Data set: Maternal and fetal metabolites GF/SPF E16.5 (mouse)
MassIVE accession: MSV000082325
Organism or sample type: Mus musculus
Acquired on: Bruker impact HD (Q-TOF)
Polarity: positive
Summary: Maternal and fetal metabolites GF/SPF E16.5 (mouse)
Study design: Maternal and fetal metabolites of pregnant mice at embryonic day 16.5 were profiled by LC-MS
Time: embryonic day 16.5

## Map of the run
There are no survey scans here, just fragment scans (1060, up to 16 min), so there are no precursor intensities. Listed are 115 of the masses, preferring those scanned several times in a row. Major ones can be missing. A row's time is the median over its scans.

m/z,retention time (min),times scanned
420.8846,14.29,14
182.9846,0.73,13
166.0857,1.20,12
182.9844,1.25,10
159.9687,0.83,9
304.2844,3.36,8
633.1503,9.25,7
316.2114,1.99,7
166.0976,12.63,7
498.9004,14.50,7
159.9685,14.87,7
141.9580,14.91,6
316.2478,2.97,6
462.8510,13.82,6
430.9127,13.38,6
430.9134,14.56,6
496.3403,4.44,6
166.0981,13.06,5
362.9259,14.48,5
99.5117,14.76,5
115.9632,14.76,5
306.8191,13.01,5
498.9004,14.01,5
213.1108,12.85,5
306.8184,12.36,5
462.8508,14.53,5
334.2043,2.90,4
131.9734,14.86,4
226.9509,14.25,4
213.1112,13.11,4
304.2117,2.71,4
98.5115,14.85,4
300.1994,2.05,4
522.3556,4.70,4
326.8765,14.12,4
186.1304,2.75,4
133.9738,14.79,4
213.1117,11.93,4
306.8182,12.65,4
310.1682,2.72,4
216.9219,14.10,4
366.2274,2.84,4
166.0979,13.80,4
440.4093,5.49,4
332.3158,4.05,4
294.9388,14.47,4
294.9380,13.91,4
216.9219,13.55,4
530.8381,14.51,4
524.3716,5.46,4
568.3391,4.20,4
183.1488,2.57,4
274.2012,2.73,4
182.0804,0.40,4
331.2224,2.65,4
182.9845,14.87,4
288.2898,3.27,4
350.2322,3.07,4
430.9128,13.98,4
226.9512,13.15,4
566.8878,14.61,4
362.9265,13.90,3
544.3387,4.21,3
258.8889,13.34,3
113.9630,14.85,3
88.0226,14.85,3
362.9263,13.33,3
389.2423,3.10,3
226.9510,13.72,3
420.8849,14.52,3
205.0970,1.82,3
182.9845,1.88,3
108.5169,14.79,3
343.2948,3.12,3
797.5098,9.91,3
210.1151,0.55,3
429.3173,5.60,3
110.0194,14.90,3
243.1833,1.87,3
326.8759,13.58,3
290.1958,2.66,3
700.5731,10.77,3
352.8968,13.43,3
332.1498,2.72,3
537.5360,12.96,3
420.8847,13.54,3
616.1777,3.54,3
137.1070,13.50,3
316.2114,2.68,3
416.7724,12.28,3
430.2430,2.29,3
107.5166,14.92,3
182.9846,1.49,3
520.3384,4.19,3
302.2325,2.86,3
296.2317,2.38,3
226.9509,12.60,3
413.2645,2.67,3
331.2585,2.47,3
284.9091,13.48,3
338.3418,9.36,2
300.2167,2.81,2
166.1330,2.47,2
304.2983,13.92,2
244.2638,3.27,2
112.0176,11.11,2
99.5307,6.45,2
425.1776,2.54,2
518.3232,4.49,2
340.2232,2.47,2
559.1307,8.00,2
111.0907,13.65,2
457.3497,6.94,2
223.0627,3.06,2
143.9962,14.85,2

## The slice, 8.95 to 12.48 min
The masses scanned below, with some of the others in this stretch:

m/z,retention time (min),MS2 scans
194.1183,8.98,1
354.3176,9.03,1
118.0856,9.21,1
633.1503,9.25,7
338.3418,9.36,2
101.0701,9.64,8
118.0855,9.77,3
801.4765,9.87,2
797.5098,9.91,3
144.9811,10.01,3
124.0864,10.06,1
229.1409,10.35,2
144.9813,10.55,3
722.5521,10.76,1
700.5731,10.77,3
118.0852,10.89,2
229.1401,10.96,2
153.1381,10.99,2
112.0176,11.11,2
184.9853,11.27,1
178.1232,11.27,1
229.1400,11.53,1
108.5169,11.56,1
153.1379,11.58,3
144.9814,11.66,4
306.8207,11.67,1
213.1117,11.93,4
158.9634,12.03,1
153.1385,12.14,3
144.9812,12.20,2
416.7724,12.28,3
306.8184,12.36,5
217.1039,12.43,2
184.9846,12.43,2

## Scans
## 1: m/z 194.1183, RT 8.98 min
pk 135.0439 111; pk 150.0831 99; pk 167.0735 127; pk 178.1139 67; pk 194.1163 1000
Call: Ion formula probably C11H16NO2+.

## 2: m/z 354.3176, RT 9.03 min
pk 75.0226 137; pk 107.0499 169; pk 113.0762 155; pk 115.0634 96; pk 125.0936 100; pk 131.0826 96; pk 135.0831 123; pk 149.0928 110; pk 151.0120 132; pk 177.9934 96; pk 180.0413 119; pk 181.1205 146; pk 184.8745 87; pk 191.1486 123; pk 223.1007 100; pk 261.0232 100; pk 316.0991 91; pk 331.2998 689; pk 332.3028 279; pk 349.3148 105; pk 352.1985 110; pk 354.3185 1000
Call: Not annotated.

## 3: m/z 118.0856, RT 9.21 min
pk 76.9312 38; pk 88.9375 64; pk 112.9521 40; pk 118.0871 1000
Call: Ion formula probably C5H12NO2+.

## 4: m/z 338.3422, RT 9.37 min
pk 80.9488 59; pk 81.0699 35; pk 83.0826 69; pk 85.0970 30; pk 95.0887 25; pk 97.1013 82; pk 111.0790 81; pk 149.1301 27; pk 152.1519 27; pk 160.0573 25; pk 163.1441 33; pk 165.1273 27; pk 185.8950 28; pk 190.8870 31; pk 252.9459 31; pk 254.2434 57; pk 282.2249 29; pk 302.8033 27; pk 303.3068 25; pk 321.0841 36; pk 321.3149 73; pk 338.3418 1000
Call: Ion formula probably C22H44NO+.

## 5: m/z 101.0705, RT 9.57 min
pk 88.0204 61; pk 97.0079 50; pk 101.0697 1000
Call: Ion formula probably C4H9N2O+. A better scan would help confirm this.

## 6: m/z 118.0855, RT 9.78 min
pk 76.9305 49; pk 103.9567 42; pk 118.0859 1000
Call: Ion formula probably C5H12NO2+. A better scan would help confirm this.

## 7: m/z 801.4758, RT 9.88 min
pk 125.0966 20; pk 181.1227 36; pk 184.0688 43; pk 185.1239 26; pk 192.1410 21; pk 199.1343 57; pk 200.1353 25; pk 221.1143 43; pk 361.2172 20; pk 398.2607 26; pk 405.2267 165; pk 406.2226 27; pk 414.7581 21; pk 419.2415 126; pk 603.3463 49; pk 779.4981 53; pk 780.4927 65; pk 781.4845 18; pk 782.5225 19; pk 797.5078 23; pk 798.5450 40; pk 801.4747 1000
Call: Ion C43H70NaO12+, likely [M+Na]+ of C43H70O12; structure open. Estimated probability 0.92.
Peak assignments:
  125.0966: C8H13O+
  181.1227: C11H17O2+
  221.1143: C11H18NaO3+
  405.2267: C23H33O6+
  603.3463: C32H52NaO9+
  801.4747: precursor

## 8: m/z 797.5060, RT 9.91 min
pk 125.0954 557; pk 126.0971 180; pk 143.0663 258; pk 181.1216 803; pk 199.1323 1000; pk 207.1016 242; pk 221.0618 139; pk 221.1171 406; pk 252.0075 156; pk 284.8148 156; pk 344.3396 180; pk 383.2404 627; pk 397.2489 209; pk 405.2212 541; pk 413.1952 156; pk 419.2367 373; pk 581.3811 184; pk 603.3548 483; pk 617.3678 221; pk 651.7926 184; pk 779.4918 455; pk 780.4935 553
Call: Neutral losses: H2O to 779.4918.

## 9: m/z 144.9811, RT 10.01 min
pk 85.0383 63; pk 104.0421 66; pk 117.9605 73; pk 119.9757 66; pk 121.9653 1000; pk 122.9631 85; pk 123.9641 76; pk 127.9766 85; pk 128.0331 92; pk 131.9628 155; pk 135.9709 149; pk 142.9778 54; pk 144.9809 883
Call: Reads as inorganic or metal-containing ion. A better scan would help confirm this. Estimated probability 0.77.

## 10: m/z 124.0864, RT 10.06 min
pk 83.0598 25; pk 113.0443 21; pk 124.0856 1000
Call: Composition C6H10N3+; not identified further. May be an in-source fragment. Estimated probability 0.95.
Peak assignments:
  83.0598: C4H7N2+ (C2H3N lost)
  124.0856: precursor

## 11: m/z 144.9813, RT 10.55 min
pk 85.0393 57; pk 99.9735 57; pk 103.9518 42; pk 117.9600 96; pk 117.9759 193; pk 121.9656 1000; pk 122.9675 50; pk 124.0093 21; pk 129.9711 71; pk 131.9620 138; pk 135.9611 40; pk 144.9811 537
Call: Reads as inorganic or metal-containing ion. Estimated probability 0.80.

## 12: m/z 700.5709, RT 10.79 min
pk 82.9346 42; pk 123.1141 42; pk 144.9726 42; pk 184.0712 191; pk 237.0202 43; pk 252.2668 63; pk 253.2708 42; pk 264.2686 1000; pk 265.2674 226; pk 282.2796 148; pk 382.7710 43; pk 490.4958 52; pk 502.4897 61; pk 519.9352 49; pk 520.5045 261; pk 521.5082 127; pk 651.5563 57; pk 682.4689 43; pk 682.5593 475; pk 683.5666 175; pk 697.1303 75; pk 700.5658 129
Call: Level 3: HexCer 18:1;O2/16:0 | C40H77NO8 | [M+H]+.
Peak assignments:
  252.2668: C17H34N+
  264.2686: C18H34N+
  282.2796: C18H36NO+
  490.4958: C33H64NO+
  520.5045: C34H66NO2+
  682.5593: C40H76NO7+ (H2O lost)
  700.5658: precursor

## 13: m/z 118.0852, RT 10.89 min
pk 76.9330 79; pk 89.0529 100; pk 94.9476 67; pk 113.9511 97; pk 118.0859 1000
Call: Ion formula probably C5H12NO2+. A better scan would help confirm this.

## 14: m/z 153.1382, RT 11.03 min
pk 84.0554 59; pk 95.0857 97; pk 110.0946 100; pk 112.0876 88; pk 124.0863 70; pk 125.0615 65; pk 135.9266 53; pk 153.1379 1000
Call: Ion formula probably C9H17N2+.

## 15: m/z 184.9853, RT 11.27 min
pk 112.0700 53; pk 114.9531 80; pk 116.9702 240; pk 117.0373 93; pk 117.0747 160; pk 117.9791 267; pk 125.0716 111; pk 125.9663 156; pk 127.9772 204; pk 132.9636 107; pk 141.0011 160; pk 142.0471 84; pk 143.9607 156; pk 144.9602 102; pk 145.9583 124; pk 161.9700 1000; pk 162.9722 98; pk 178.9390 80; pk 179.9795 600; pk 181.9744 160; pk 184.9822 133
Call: Reads as inorganic or metal-containing ion. Estimated probability 0.80.

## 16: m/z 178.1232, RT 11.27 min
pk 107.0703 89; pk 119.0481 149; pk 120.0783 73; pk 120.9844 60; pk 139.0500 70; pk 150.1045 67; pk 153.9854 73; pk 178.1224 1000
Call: Ion formula probably C11H16NO+.

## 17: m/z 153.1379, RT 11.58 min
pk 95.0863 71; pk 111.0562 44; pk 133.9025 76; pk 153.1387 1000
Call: Ion formula probably C9H17N2+.

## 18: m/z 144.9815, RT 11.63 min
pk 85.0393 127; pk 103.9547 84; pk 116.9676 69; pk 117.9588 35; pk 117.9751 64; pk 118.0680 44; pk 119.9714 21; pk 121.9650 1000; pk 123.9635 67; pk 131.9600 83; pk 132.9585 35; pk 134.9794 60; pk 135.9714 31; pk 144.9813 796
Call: Reads as inorganic or metal-containing ion. A better scan would help confirm this. Estimated probability 0.76.

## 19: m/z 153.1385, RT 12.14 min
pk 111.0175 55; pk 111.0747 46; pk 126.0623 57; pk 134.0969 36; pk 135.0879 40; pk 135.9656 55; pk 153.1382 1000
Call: Ion formula probably C9H17N2+.

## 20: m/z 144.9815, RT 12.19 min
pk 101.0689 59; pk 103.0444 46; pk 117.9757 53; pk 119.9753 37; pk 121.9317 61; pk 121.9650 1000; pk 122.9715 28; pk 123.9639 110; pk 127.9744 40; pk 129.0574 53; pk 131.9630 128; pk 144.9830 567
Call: Reads as inorganic or metal-containing ion. Estimated probability 0.80.

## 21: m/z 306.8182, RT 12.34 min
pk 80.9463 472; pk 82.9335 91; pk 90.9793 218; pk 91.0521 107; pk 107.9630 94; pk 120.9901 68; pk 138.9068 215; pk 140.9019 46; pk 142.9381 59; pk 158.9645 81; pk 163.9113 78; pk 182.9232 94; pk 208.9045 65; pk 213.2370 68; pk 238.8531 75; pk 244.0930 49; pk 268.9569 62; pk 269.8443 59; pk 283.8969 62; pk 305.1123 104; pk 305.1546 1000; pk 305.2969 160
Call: Reads as inorganic or metal-containing ion. A better scan would help confirm this. Estimated probability 0.55.

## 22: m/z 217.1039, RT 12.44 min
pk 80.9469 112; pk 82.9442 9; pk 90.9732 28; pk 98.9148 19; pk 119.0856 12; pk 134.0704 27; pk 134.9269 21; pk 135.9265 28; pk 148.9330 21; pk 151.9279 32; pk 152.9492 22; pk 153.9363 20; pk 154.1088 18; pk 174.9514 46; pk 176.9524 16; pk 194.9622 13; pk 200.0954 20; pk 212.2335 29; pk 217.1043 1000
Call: Reads as inorganic or metal-containing ion. A better scan would help confirm this. Estimated probability 0.78.

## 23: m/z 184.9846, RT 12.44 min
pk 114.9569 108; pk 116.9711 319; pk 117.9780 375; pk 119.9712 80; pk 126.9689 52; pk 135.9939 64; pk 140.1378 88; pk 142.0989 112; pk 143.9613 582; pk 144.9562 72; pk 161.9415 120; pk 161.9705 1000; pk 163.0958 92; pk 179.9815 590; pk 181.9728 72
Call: Reads as inorganic or metal-containing ion. Estimated probability 0.80.

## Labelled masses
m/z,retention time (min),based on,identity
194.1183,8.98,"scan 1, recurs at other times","tentatively C11H16NO2+ (perhaps background, or a peak's tail)"
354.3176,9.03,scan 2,unassigned
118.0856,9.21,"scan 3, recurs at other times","tentatively C5H12NO2+ (perhaps background, or a peak's tail)"
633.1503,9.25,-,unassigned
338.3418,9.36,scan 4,tentatively C22H44NO+
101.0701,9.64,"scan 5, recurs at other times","tentatively C4H9N2O+ (perhaps background, or a peak's tail)"
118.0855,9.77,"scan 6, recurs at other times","tentatively C5H12NO2+ (perhaps background, or a peak's tail)"
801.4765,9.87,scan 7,probably C43H70O12 [M+Na]+
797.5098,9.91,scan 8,unassigned
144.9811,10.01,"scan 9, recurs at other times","probably an inorganic or metal-containing ion (perhaps background, or a peak's tail)"
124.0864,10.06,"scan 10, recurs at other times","probably C6H10N3+ (perhaps background, or a peak's tail)"
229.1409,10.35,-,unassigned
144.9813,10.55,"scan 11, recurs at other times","probably an inorganic or metal-containing ion (perhaps background, or a peak's tail)"
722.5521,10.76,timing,probably [M+Na]+ of the molecule that gives 700.5731 (HexCer 18:1;O2/16:0)
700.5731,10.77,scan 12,"HexCer 18:1;O2/16:0, C40H77NO8 [M+H]+"
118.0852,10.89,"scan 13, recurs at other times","tentatively C5H12NO2+ (perhaps background, or a peak's tail)"
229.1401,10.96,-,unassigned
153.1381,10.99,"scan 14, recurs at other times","tentatively C9H17N2+ (perhaps background, or a peak's tail)"
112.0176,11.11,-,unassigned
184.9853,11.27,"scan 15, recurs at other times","probably an inorganic or metal-containing ion (perhaps background, or a peak's tail)"
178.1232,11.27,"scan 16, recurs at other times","tentatively C11H16NO+ (perhaps background, or a peak's tail)"
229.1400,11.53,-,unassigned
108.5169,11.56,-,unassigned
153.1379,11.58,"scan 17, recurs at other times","tentatively C9H17N2+ (perhaps background, or a peak's tail)"
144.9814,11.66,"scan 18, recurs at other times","probably an inorganic or metal-containing ion (perhaps background, or a peak's tail)"
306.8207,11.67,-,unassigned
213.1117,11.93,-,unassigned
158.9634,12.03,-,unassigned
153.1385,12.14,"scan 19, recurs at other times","tentatively C9H17N2+ (perhaps background, or a peak's tail)"
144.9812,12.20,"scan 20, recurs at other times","probably an inorganic or metal-containing ion (perhaps background, or a peak's tail)"
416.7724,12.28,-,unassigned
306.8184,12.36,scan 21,probably an inorganic or metal-containing ion
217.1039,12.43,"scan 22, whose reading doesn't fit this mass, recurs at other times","unassigned (perhaps background, or a peak's tail)"
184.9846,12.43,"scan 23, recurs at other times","probably an inorganic or metal-containing ion (perhaps background, or a peak's tail)"

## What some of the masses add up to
- At 10.77 min, 2 masses probably come from one molecule, HexCer 18:1;O2/16:0 (C40H77NO8): 700.5731 [M+H]+ and 722.5521 [M+Na]+.